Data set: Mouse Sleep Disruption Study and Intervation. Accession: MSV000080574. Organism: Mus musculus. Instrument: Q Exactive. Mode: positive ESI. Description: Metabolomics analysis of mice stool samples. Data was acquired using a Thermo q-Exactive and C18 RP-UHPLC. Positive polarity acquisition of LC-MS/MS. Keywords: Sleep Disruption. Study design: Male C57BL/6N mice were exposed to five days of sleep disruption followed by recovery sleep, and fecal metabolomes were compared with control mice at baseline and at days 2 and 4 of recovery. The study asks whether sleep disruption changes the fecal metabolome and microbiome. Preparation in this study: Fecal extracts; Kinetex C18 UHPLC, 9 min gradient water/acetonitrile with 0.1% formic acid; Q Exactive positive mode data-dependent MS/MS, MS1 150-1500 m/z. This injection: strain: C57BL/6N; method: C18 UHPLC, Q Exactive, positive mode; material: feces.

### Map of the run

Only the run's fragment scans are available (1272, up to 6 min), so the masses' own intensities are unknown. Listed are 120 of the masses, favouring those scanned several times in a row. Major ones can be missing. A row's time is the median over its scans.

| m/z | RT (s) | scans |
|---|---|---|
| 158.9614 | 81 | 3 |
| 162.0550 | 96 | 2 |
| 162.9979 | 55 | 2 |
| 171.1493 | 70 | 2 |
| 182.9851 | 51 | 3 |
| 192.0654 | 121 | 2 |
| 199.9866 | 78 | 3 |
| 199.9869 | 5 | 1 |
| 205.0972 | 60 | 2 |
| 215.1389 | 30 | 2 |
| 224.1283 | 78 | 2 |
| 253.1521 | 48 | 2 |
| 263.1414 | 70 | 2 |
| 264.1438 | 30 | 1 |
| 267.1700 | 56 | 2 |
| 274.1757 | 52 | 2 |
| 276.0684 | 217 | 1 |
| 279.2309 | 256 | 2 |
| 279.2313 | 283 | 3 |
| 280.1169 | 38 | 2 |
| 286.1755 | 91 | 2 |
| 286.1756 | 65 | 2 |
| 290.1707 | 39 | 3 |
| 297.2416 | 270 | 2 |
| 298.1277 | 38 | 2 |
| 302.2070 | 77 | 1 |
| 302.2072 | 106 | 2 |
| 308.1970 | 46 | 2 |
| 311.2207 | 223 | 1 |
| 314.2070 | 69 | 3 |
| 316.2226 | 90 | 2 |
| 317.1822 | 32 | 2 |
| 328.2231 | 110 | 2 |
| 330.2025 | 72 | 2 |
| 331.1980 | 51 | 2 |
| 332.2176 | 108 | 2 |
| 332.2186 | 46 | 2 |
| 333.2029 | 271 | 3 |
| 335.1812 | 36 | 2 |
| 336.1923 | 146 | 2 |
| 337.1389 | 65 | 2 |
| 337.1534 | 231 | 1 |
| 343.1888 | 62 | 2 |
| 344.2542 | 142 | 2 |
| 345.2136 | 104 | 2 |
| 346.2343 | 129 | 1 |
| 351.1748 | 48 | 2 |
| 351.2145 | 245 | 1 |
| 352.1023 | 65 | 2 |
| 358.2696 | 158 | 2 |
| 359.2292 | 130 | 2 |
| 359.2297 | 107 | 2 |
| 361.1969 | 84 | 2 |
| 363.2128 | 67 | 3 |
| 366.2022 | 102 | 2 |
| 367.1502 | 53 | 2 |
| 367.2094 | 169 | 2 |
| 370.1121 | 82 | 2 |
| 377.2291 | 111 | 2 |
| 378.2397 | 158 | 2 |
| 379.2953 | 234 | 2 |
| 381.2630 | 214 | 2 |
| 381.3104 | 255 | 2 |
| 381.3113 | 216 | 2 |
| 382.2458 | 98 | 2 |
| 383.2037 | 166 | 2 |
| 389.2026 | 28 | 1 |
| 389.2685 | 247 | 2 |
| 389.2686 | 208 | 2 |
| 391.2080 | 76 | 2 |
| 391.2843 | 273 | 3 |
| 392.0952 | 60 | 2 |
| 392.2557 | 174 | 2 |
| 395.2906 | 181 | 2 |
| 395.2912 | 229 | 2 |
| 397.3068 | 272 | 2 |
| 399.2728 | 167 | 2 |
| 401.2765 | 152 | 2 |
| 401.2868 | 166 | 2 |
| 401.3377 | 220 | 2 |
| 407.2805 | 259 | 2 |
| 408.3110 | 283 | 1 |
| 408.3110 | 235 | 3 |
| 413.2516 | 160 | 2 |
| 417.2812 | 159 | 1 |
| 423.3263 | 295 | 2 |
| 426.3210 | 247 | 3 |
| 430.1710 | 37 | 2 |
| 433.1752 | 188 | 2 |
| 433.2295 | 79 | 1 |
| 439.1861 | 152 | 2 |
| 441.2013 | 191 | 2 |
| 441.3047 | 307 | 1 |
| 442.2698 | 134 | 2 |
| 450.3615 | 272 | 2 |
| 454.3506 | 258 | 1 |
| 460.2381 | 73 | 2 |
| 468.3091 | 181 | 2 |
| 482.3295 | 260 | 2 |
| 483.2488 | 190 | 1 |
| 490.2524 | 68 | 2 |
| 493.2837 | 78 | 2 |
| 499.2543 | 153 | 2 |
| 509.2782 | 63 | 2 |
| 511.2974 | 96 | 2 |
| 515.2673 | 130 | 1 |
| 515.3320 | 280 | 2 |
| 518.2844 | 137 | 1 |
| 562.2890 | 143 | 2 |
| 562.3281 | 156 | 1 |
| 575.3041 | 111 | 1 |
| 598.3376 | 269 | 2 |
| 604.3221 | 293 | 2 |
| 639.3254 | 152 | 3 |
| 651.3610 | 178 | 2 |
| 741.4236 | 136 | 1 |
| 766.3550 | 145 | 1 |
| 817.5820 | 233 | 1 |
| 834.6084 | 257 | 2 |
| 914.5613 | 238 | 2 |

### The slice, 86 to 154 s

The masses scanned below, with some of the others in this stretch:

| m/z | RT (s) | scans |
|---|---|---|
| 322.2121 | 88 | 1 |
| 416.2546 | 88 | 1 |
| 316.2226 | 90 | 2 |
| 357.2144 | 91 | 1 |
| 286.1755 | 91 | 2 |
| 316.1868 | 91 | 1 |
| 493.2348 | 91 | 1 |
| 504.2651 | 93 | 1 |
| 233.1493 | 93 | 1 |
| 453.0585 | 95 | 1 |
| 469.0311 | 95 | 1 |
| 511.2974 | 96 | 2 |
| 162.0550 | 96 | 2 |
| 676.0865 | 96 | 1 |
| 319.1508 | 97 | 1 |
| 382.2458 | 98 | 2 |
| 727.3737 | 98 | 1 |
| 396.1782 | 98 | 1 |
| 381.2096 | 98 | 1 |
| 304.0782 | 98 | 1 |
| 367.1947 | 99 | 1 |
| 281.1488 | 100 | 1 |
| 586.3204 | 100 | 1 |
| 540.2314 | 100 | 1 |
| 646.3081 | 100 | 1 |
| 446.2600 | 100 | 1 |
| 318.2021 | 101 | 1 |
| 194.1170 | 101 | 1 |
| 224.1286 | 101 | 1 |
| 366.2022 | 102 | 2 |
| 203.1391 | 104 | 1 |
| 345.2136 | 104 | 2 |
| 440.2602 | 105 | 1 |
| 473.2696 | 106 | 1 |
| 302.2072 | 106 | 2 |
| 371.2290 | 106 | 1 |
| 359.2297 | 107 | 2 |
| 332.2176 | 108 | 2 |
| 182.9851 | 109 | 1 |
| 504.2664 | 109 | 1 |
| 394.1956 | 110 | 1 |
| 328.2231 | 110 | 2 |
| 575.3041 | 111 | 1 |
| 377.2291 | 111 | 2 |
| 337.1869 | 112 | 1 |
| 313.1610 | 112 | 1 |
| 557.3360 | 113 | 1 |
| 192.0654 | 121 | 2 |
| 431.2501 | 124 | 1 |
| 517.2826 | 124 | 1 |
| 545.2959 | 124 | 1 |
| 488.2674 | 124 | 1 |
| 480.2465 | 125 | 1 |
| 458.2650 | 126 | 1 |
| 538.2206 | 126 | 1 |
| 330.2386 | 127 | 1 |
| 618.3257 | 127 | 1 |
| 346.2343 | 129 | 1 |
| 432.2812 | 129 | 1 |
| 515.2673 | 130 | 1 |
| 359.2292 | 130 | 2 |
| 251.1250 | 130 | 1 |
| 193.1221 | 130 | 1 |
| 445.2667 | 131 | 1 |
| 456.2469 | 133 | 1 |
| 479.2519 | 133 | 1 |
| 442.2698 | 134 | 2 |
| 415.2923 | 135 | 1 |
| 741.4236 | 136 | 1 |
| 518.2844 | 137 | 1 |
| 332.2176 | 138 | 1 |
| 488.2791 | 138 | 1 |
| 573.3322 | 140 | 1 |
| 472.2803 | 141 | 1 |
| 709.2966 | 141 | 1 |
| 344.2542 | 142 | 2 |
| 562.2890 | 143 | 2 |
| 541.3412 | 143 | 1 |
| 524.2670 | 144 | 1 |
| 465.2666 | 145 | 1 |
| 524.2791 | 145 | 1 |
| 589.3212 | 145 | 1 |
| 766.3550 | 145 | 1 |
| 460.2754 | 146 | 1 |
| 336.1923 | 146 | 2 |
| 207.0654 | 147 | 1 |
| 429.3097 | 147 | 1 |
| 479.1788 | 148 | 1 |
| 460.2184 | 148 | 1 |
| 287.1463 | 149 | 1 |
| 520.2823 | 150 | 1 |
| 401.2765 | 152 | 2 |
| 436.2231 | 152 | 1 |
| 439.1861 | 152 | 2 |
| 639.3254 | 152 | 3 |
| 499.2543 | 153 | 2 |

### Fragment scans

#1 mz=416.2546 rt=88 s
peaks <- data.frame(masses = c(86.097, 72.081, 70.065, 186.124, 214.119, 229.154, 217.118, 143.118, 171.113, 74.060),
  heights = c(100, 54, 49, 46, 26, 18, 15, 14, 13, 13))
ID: Small ions: 86.097 C5H12N+, 74.060 C3H8NO+, 72.081 C4H10N+, 70.065 C4H8N+. Possible markers: 86.097 (leucine or isoleucine immonium), 70.065 (proline immonium). Ranked ion formulas (unconfirmed): C23H34N3O4+, score 0.39.

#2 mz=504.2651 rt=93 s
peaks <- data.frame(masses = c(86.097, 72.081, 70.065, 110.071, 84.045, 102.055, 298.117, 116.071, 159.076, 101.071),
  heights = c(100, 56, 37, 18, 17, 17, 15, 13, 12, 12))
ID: Ion formula probably C21H38N5O9+.
Peaks:
  m/z 298.117 C13H18N2O6+•
  m/z 159.076 C6H11N2O3+
  m/z 116.071 C5H10NO2+
  m/z 110.071 C5H8N3+
  m/z 102.055 C4H8NO2+
  m/z 101.071 C4H9N2O+
  m/z 86.097 C5H12N+
  m/z 84.045 C4H6NO+
  m/z 72.081 C4H10N+
  m/z 70.065 C4H8N+

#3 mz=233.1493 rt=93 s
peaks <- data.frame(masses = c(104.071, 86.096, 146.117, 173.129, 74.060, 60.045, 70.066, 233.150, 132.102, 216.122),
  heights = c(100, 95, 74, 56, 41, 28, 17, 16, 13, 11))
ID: Likely formula C10H20N2O4 ([M+H]+, ion C10H21N2O4+). Class: Carboxylic acids and derivatives. This scan alone may not settle the call.
Structure candidates for C10H20N2O4 [M+H]+, most likely first:
  COC(=O)C(CC(C)C)NC(=O)C(N)CO (in silico) 9%
  CCC(C)C(NC(=O)C(N)CO)C(=O)OC (in silico) 4%
  something else 87%
Peaks:
  m/z 233.150 precursor
  m/z 216.122 C10H18NO4+ (NH3 lost)
  m/z 173.129 C8H17N2O2+ (C2H4O2 lost)
  m/z 146.117 C7H16NO2+ (C3H5NO2 lost)
  m/z 132.102 C6H14NO2+
  m/z 104.071 C4H10NO2+
  m/z 86.096 C5H12N+
  m/z 74.060 C3H8NO+
  m/z 70.066 C4H8N+
  m/z 60.045 C2H6NO+

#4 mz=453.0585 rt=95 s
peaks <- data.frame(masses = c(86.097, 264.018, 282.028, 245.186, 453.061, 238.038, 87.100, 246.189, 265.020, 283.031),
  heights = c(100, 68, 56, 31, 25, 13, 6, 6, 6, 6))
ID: Small ions: 86.097 C5H12N+. Possible markers: 86.097 (leucine or isoleucine immonium). Ranked ion formulas (unconfirmed): C18H17N2O10S+, score 0.11.

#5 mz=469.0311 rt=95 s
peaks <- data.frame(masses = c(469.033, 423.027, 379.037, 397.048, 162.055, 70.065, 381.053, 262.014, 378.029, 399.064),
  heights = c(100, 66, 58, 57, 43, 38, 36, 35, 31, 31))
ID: Mass differences fit CH2O2 to 423.027. Small ions: 70.065 C4H8N+. Possible markers: 70.065 (proline immonium). Ranked ion formulas (unconfirmed): C19H12F3N2O7S+, score 0.17.

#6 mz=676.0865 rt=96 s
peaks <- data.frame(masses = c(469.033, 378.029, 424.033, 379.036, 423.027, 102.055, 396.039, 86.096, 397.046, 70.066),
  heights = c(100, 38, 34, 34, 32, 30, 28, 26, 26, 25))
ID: Small ions: 102.055 C4H8NO2+, 86.096 C5H12N+, 70.066 C4H8N+. Possible markers: 86.096 (leucine or isoleucine immonium), 70.066 (proline immonium).

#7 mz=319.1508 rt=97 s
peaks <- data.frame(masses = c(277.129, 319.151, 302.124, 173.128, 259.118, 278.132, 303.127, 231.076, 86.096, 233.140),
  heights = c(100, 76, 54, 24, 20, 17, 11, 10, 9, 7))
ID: Ion formula probably C14H19N6O3+. This scan alone may not settle the call.
Peaks:
  m/z 319.151 precursor
  m/z 302.124 C14H16N5O3+ (NH3 lost)
  m/z 277.129 C13H17N4O3+ (CH2N2 lost)
  m/z 259.118 C13H15N4O2+ (CH4N2O lost)
  m/z 233.140 C12H17N4O+ (C2H2N2O2 lost)
  m/z 231.076 C12H11N2O3+ (C2H8N4 lost)
  m/z 86.096 C5H12N+

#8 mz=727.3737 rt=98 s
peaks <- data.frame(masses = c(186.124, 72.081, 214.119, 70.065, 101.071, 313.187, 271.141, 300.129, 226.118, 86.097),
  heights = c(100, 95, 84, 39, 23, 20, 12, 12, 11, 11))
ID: Ion formula probably C30H51N10O11+.
Peaks:
  m/z 226.118 C10H16N3O3+
  m/z 214.119 C9H16N3O3+
  m/z 186.124 C8H16N3O2+
  m/z 101.071 C4H9N2O+
  m/z 86.097 C5H12N+
  m/z 72.081 C4H10N+
  m/z 70.065 C4H8N+

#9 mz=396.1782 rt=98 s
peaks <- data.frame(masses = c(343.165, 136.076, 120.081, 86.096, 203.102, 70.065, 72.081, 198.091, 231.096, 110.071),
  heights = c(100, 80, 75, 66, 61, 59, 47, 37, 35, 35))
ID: Ion formula probably C18H26N3O7+. This scan alone may not settle the call.
Peaks:
  m/z 203.102 C8H15N2O4+
  m/z 198.091 C13H12NO+
  m/z 136.076 C8H10NO+
  m/z 110.071 C5H8N3+
  m/z 86.096 C5H12N+
  m/z 72.081 C4H10N+
  m/z 70.065 C4H8N+

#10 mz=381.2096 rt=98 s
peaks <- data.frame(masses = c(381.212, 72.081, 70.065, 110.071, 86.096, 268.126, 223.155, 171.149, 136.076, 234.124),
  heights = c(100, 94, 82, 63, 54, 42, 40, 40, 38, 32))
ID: Likely formula C16H30N4O5 ([M+Na]+, ion C16H30N4NaO5+). This ion alone may not settle the call.
Peaks:
  m/z 381.212 precursor
  m/z 268.126 C10H19N3NaO4+
  m/z 234.124 C14H18O3+•
  m/z 223.155 C11H19N4O+
  m/z 171.149 C9H19N2O+
  m/z 136.076 C8H10NO+
  m/z 110.071 C5H8N3+
  m/z 86.096 C5H12N+
  m/z 72.081 C4H10N+
  m/z 70.065 C4H8N+

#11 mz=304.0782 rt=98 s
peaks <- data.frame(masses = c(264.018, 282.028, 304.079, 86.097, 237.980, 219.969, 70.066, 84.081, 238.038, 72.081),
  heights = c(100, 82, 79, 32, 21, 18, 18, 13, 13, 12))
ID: Small ions: 86.097 C5H12N+, 84.081 C5H10N+, 72.081 C4H10N+, 70.066 C4H8N+. Possible markers: 86.097 (leucine or isoleucine immonium), 70.066 (proline immonium).

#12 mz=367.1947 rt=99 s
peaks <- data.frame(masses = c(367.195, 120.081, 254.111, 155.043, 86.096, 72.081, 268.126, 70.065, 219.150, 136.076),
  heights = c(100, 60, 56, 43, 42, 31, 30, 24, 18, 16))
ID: Likely formula C15H28N4O5 ([M+Na]+, ion C15H28N4NaO5+).
Peaks:
  m/z 367.195 precursor
  m/z 268.126 C10H19N3NaO4+ (C5H9NO lost)
  m/z 254.111 C9H17N3NaO4+
  m/z 219.150 C13H19N2O+
  m/z 155.043 C4H8N2NaO3+
  m/z 136.076 C8H10NO+
  m/z 86.096 C5H12N+
  m/z 72.081 C4H10N+
  m/z 70.065 C4H8N+

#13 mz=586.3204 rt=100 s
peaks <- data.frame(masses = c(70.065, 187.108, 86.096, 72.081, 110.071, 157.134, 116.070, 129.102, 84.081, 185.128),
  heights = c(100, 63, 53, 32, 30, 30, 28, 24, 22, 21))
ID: Likely formula C25H43N7O9 ([M+H]+, ion C25H44N7O9+). Class: Polypeptides.
Peaks:
  m/z 187.108 C8H15N2O3+
  m/z 185.128 C9H17N2O2+
  m/z 157.134 C8H17N2O+
  m/z 129.102 C6H13N2O+
  m/z 116.070 C5H10NO2+
  m/z 110.071 C5H8N3+
  m/z 86.096 C5H12N+
  m/z 84.081 C5H10N+
  m/z 72.081 C4H10N+
  m/z 70.065 C4H8N+

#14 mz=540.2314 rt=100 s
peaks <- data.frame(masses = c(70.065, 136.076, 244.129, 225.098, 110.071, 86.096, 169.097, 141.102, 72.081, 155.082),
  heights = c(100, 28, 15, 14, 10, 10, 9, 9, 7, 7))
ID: Small ions: 155.082 C7H11N2O2+, 141.102 C7H13N2O+, 136.076 C8H10NO+, 110.071 C5H8N3+, 86.096 C5H12N+, 72.081 C4H10N+, 70.065 C4H8N+. Possible markers: 136.076 (tyrosine immonium), 70.065 (proline immonium).

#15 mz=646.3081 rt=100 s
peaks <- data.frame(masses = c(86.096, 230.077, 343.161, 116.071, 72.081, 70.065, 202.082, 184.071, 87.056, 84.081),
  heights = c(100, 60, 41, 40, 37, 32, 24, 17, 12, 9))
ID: Likely formula C26H43N7O12 ([M+H]+, ion C26H44N7O12+).
Peaks:
  m/z 230.077 C8H12N3O5+
  m/z 202.082 C7H12N3O4+
  m/z 184.071 C7H10N3O3+
  m/z 116.071 C5H10NO2+
  m/z 87.056 C3H7N2O+
  m/z 86.096 C5H12N+
  m/z 84.081 C5H10N+
  m/z 72.081 C4H10N+
  m/z 70.065 C4H8N+

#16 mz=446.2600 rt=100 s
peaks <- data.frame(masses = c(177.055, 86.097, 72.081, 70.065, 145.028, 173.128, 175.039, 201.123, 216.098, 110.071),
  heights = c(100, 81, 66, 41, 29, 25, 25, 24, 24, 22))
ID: Likely formula C19H35N5O7 ([M+H]+, ion C19H36N5O7+). This scan alone may not settle the call.
Peaks:
  m/z 216.098 C8H14N3O4+
  m/z 201.123 C9H17N2O3+
  m/z 177.055 C10H9O3+
  m/z 175.039 C10H7O3+
  m/z 173.128 C8H17N2O2+
  m/z 145.028 C9H5O2+
  m/z 110.071 C5H8N3+
  m/z 86.097 C5H12N+
  m/z 72.081 C4H10N+
  m/z 70.065 C4H8N+

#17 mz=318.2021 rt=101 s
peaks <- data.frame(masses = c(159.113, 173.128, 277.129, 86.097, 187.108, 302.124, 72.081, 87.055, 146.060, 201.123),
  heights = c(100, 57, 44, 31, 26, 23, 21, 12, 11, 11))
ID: Likely formula C14H27N3O5 ([M+H]+, ion C14H28N3O5+). Class: Carboxylic acids and derivatives.
Structure candidates for C14H27N3O5 [M+H]+, most likely first:
  Ser-Val-Ile, CCC(C)C(NC(=O)C(NC(=O)C(N)CO)C(C)C)C(=O)O 20%
  Ser-Val-Leu, CC(C)CC(NC(=O)C(NC(=O)C(N)CO)C(C)C)C(=O)O 15%
  Ser-Leu-Val, CC(C)CC(NC(=O)C(N)CO)C(=O)NC(C(=O)O)C(C)C 7%
  something else 58%
Peaks:
  m/z 201.123 C9H17N2O3+
  m/z 187.108 C8H15N2O3+
  m/z 173.128 C8H17N2O2+
  m/z 159.113 C7H15N2O2+
  m/z 146.060 C9H8NO+
  m/z 87.055 C3H7N2O+
  m/z 86.097 C5H12N+
  m/z 72.081 C4H10N+

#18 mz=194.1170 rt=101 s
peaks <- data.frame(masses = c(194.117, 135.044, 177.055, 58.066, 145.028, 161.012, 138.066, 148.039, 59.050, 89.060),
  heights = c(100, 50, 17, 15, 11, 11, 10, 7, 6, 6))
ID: Ion formula probably C11H16NO2+.
Structure candidates for C11H16NO2 [M]+, most likely first:
  (4-carboxyphenyl)methyl-trimethylazanium, C[N+](C)(C)Cc1ccc(C(=O)O)cc1 16%
  something else 84%
Peaks:
  m/z 194.117 precursor
  m/z 135.044 C8H7O2+ (C3H9N lost)
  m/z 59.050 C3H7O+
  m/z 58.066 C3H8N+

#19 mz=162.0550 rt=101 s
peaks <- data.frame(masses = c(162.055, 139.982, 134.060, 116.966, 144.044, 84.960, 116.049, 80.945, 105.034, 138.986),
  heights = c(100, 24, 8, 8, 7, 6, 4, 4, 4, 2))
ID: Likely formula C9H7NO2 ([M+H]+, ion C9H8NO2+).

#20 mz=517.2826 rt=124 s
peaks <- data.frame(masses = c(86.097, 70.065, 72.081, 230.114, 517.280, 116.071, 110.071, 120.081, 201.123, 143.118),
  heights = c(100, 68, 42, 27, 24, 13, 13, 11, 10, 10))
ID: Ion formula probably C22H41N6O6S+. This spectrum alone may not be enough to confirm it.
Peaks:
  m/z 517.280 precursor
  m/z 230.114 C9H16N3O4+
  m/z 201.123 C9H17N2O3+
  m/z 143.118 C7H15N2O+
  m/z 116.071 C5H10NO2+
  m/z 110.071 C5H8N3+
  m/z 86.097 C5H12N+
  m/z 72.081 C4H10N+
  m/z 70.065 C4H8N+

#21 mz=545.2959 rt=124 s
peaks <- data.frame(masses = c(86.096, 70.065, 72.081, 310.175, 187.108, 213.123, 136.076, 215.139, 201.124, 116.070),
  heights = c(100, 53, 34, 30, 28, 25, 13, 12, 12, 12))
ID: Likely formula C23H40N6O9 ([M+H]+, ion C23H41N6O9+). This scan alone may not settle the call.
Peaks:
  m/z 310.175 C15H24N3O4+
  m/z 215.139 C10H19N2O3+
  m/z 213.123 C10H17N2O3+
  m/z 201.124 C9H17N2O3+
  m/z 187.108 C8H15N2O3+
  m/z 136.076 C8H10NO+
  m/z 116.070 C5H10NO2+
  m/z 86.096 C5H12N+
  m/z 72.081 C4H10N+
  m/z 70.065 C4H8N+

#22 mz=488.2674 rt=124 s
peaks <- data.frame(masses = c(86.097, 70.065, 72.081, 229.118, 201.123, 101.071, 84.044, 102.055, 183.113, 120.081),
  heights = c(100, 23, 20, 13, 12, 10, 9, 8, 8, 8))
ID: Small ions: 102.055 C4H8NO2+, 101.071 C4H9N2O+, 86.097 C5H12N+, 84.044 C4H6NO+, 72.081 C4H10N+, 70.065 C4H8N+. Possible markers: 86.097 (leucine or isoleucine immonium), 70.065 (proline immonium).

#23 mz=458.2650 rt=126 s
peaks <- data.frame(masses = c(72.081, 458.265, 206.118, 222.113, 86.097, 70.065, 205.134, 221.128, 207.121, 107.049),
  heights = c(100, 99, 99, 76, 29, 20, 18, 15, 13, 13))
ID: Likely formula C25H35N3O5 ([M+H]+, ion C25H36N3O5+).
Structure candidates for C25H35N3O5 [M+H]+, most likely first:
  NCCCCN(CCCNC(=O)CCc1ccc(O)cc1)C(=O)CCc1ccc(O)c(O)c1 (in silico) 10%
  NCCCCN(CCCNC(=O)CCc1ccc(O)c(O)c1)C(=O)CCc1ccc(O)cc1 (in silico) 6%
  something else 84%
Peaks:
  m/z 458.265 precursor
  m/z 222.113 C12H16NO3+
  m/z 221.128 C12H17N2O2+
  m/z 206.118 C12H16NO2+
  m/z 205.134 C12H17N2O+
  m/z 107.049 C7H7O+
  m/z 86.097 C5H12N+
  m/z 72.081 C4H10N+
  m/z 70.065 C4H8N+

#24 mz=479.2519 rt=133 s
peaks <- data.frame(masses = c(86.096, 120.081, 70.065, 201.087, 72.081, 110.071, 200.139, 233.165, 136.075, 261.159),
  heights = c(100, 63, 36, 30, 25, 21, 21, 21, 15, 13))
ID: Likely formula C23H34N4O7 ([M+H]+, ion C23H35N4O7+).
Peaks:
  m/z 261.159 C15H21N2O2+
  m/z 233.165 C14H21N2O+
  m/z 201.087 C8H13N2O4+
  m/z 200.139 C9H18N3O2+
  m/z 136.075 C8H10NO+
  m/z 110.071 C5H8N3+
  m/z 86.096 C5H12N+
  m/z 72.081 C4H10N+
  m/z 70.065 C4H8N+

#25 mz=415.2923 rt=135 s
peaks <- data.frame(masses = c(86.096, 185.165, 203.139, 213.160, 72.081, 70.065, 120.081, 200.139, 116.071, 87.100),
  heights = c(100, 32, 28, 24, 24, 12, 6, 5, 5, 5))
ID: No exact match. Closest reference: leucylvalyllysine, CC(C)CC(N)C(=O)NC(C(=O)NC(CCCCN)C(=O)O)C(C)C ([M+H]+ 359.2653), shifted by +56.0262 (+C3H4O). Ion C20H39N4O5+, neutral C20H38N4O5. The formula is firmer than the structure.
Peaks:
  m/z 213.160 C11H21N2O2+
  m/z 203.139 C9H19N2O3+
  m/z 200.139 C9H18N3O2+
  m/z 185.165 C10H21N2O+
  m/z 116.071 C5H10NO2+
  m/z 86.096 C5H12N+
  m/z 72.081 C4H10N+
  m/z 70.065 C4H8N+

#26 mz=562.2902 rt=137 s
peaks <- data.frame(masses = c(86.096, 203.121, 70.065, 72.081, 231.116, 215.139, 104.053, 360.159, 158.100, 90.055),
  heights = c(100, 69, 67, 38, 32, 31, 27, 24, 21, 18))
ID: Likely formula C27H39N5O8 ([M+H]+, ion C27H40N5O8+). This scan alone may not settle the call.
Peaks:
  m/z 231.116 C18H15+
  m/z 215.139 C10H19N2O3+
  m/z 90.055 C3H8NO2+
  m/z 86.096 C5H12N+
  m/z 72.081 C4H10N+
  m/z 70.065 C4H8N+

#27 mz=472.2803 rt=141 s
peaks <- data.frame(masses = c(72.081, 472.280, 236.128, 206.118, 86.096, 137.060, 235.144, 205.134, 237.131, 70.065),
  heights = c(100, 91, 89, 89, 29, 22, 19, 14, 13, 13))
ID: Likely formula C26H37N3O5 ([M+H]+, ion C26H38N3O5+). Class: Phenols.
Structure candidates for C26H37N3O5 [M+H]+, most likely first:
  COc1cc(CCC(=O)NCCCN(CCCCN)C(=O)CCc2ccc(O)cc2)ccc1O (in silico) 12%
  COc1cc(CCC(=O)N(CCCCN)CCCNC(=O)CCc2ccc(O)cc2)ccc1O (in silico) 5%
  something else 83%
Peaks:
  m/z 472.280 precursor
  m/z 236.128 C13H18NO3+
  m/z 235.144 C13H19N2O2+
  m/z 206.118 C12H16NO2+
  m/z 205.134 C12H17N2O+
  m/z 137.060 C8H9O2+
  m/z 86.096 C5H12N+
  m/z 72.081 C4H10N+
  m/z 70.065 C4H8N+

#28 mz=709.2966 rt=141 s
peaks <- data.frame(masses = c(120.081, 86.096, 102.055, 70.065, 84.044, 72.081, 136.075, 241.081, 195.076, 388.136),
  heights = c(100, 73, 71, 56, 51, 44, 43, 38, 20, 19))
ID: Level 4: C25H49N4O19+.
Peaks:
  m/z 241.081 C10H13N2O5+
  m/z 195.076 C9H11N2O3+
  m/z 136.075 C8H10NO+
  m/z 102.055 C4H8NO2+
  m/z 86.096 C5H12N+
  m/z 84.044 C4H6NO+
  m/z 72.081 C4H10N+
  m/z 70.065 C4H8N+

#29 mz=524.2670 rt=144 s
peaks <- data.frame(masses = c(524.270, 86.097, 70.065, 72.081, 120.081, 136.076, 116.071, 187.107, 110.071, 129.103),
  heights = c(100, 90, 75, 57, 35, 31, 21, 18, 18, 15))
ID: Ion formula probably C22H39N5NaO8+. This ion alone may not settle the call.
Peaks:
  m/z 524.270 precursor
  m/z 187.107 C8H15N2O3+
  m/z 136.076 C8H10NO+
  m/z 129.103 C6H13N2O+
  m/z 116.071 C5H10NO2+
  m/z 110.071 C5H8N3+
  m/z 86.097 C5H12N+
  m/z 72.081 C4H10N+
  m/z 70.065 C4H8N+

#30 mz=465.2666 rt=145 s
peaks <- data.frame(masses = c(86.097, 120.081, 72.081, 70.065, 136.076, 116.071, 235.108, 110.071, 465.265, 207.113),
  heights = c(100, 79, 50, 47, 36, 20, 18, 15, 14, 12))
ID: Likely formula C21H38N4O6 ([M+Na]+, ion C21H38N4NaO6+). This ion alone may not settle the call.
Peaks:
  m/z 465.265 precursor
  m/z 235.108 C12H15N2O3+
  m/z 207.113 C11H15N2O2+
  m/z 136.076 C8H10NO+
  m/z 116.071 C5H10NO2+
  m/z 110.071 C5H8N3+
  m/z 86.097 C5H12N+
  m/z 72.081 C4H10N+
  m/z 70.065 C4H8N+

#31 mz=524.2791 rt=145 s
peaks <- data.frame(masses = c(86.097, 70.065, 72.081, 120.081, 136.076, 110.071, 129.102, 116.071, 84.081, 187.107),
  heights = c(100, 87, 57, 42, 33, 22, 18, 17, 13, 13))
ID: Small ions: 136.076 C8H10NO+, 129.102 C6H13N2O+, 116.071 C5H10NO2+, 110.071 C5H8N3+, 86.097 C5H12N+, 84.081 C5H10N+, 72.081 C4H10N+, 70.065 C4H8N+. Possible markers: 136.076 (tyrosine immonium), 110.071 (histidine immonium), 86.097 (leucine or isoleucine immonium). Ranked ion formulas (unconfirmed): C26H42N3O6S+, score 0.20.

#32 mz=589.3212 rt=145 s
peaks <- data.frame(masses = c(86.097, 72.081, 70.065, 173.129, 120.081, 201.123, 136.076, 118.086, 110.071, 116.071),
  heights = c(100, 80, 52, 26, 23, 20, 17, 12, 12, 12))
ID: Small ions: 173.129 C8H17N2O2+, 118.086 C5H12NO2+, 116.071 C5H10NO2+, 86.097 C5H12N+, 72.081 C4H10N+, 70.065 C4H8N+. Possible markers: 86.097 (leucine or isoleucine immonium), 70.065 (proline immonium).

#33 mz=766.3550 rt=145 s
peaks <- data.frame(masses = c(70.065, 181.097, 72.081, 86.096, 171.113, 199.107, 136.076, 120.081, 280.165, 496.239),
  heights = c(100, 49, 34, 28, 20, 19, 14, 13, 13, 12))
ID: Likely formula C41H47N7O8 ([M+H]+, ion C41H48N7O8+). Class: Carboxylic acids and derivatives.
Peaks:
  m/z 280.165 C14H22N3O3+
  m/z 199.107 C9H15N2O3+
  m/z 181.097 C9H13N2O2+
  m/z 171.113 C8H15N2O2+
  m/z 136.076 C8H10NO+
  m/z 86.096 C5H12N+
  m/z 72.081 C4H10N+
  m/z 70.065 C4H8N+

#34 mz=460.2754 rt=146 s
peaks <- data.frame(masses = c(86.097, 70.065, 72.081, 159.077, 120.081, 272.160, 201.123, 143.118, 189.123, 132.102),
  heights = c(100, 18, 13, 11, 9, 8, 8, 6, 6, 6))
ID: Ion formula probably C20H38N5O7+.
Peaks:
  m/z 272.160 C12H22N3O4+
  m/z 201.123 C9H17N2O3+
  m/z 189.123 C8H17N2O3+
  m/z 159.077 C6H11N2O3+
  m/z 143.118 C7H15N2O+
  m/z 132.102 C6H14NO2+
  m/z 86.097 C5H12N+
  m/z 72.081 C4H10N+
  m/z 70.065 C4H8N+

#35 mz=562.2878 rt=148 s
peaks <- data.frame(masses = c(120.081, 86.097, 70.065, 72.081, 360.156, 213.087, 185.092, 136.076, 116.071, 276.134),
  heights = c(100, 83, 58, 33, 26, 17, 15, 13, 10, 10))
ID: Likely formula C27H39N5O8 ([M+H]+, ion C27H40N5O8+).
Peaks:
  m/z 360.156 C18H22N3O5+
  m/z 276.134 C14H18N3O3+
  m/z 213.087 C9H13N2O4+
  m/z 185.092 C8H13N2O3+
  m/z 136.076 C8H10NO+
  m/z 116.071 C5H10NO2+
  m/z 86.097 C5H12N+
  m/z 72.081 C4H10N+
  m/z 70.065 C4H8N+

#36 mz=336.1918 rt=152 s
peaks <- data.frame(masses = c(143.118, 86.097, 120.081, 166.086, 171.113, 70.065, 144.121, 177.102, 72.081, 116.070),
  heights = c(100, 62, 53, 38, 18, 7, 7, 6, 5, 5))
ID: [M+H]+ of C17H25N3O4; a weak lead is Gly-Leu-Phe, CC(C)CC(NC(=O)CN)C(=O)NC(Cc1ccccc1)C(=O)O or something close to it.
Structure candidates for C17H25N3O4 [M+H]+, most likely first:
  Gly-Leu-Phe, CC(C)CC(NC(=O)CN)C(=O)NC(Cc1ccccc1)C(=O)O 29%
  Gly-Phe-Leu, CC(C)CC(NC(=O)C(Cc1ccccc1)NC(=O)CN)C(=O)O 5%
  Gly-Phe-Ile, CCC(C)C(NC(=O)C(Cc1ccccc1)NC(=O)CN)C(=O)O 5%
  Gly-Ile-Phe, CCC(C)C(NC(=O)CN)C(=O)NC(Cc1ccccc1)C(=O)O 5%
  something else 56%
Peaks:
  m/z 177.102 C10H13N2O+
  m/z 171.113 C8H15N2O2+
  m/z 166.086 C9H12NO2+
  m/z 143.118 C7H15N2O+
  m/z 116.070 C5H10NO2+
  m/z 86.097 C5H12N+
  m/z 72.081 C4H10N+
  m/z 70.065 C4H8N+

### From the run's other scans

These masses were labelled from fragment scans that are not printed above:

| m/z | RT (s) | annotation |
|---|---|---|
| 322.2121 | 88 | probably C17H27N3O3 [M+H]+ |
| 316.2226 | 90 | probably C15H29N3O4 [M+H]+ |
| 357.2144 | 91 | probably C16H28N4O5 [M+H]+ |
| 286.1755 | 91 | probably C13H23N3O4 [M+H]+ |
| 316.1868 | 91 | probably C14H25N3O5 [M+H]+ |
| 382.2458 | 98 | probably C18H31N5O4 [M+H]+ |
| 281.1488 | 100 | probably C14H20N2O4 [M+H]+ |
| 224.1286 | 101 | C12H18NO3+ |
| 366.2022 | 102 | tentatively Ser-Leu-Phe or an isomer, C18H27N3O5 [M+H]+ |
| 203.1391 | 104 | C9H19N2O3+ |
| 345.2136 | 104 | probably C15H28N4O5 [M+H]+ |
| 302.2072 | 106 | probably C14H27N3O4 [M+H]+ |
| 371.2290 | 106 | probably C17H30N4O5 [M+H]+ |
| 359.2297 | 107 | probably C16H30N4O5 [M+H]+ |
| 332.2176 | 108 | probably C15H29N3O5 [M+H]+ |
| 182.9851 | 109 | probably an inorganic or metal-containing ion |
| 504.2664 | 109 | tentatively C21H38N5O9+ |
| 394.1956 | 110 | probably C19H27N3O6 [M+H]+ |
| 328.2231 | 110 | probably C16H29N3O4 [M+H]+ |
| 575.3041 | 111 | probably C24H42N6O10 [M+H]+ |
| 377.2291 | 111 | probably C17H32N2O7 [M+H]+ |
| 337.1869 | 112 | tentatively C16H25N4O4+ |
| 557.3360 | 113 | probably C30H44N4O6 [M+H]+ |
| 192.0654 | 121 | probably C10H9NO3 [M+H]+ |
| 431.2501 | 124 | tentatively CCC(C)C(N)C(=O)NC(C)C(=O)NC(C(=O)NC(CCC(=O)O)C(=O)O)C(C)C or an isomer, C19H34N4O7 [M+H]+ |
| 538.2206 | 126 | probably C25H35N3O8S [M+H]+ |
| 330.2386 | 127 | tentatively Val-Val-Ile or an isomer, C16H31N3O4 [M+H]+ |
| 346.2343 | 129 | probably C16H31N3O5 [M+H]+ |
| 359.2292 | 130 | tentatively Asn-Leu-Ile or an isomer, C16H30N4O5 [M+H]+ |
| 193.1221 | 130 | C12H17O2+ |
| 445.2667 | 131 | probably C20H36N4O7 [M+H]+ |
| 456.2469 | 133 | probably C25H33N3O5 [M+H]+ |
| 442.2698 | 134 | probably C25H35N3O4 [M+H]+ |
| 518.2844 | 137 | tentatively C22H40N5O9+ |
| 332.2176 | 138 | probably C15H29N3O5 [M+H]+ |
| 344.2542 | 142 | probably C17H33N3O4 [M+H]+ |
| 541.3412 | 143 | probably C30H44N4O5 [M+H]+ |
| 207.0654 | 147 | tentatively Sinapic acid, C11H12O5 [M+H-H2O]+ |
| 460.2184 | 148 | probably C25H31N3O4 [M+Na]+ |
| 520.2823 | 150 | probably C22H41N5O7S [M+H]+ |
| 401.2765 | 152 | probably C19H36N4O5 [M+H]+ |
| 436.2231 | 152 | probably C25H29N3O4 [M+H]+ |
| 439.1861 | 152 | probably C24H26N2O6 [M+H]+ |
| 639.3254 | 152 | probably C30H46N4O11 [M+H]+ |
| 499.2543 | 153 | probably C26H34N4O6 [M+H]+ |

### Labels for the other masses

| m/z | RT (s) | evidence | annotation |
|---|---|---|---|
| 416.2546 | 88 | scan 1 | not assigned |
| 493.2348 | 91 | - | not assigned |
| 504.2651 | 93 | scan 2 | tentatively C21H38N5O9+ |
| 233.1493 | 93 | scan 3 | probably C10H20N2O4 [M+H]+ |
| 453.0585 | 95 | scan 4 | not assigned |
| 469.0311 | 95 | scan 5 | not assigned |
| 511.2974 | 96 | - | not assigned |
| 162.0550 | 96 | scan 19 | probably C9H7NO2 [M+H]+ |
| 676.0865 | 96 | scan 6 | not assigned |
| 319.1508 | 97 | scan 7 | tentatively C14H19N6O3+ |
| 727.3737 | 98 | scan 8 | tentatively C30H51N10O11+ |
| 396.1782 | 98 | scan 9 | tentatively C18H26N3O7+ |
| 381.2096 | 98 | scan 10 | probably C16H30N4O5 [M+Na]+ |
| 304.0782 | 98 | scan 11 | not assigned |
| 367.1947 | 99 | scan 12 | probably C15H28N4O5 [M+Na]+ |
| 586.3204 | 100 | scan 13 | probably C25H43N7O9 [M+H]+ |
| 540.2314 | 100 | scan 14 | not assigned |
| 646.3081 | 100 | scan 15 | probably C26H43N7O12 [M+H]+ |
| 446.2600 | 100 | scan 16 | probably C19H35N5O7 [M+H]+ |
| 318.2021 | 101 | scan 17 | probably C14H27N3O5 [M+H]+ |
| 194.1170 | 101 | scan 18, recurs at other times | tentatively C11H16NO2+ (perhaps background, or a peak's tail) |
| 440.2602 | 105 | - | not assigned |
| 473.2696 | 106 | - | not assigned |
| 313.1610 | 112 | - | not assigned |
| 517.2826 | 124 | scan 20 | tentatively C22H41N6O6S+ |
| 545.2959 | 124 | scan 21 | probably C23H40N6O9 [M+H]+ |
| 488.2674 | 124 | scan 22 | not assigned |
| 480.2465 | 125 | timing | probably [M+Na]+ of the molecule that gives 458.2650 (C25H35N3O5) |
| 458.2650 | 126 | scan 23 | probably C25H35N3O5 [M+H]+ |
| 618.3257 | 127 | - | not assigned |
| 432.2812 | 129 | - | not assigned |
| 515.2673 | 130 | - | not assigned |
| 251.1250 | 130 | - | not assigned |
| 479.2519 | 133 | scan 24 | probably C23H34N4O7 [M+H]+ |
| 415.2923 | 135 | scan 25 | probably C20H38N4O5 [M+H]+ |
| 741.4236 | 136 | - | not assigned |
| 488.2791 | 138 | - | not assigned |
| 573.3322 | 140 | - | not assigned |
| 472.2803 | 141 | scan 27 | probably C26H37N3O5 [M+H]+ |
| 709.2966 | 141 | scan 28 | C25H49N4O19+ |
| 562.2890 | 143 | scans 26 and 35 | probably C27H39N5O8 [M+H]+ |
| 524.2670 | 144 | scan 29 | tentatively C22H39N5NaO8+ |
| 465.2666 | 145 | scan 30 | probably C21H38N4O6 [M+Na]+ |
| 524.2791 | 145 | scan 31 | not assigned |
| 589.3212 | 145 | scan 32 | not assigned |
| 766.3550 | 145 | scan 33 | probably C41H47N7O8 [M+H]+ |
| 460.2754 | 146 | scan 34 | tentatively C20H38N5O7+ |
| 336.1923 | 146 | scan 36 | tentatively Gly-Leu-Phe or an isomer, C17H25N3O4 [M+H]+ |
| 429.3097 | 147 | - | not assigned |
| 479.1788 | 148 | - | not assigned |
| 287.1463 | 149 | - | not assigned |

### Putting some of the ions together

- At 126 s, 2 masses probably come from one molecule, C25H35N3O5: 458.2650 [M+H]+ and 480.2465 [M+Na]+.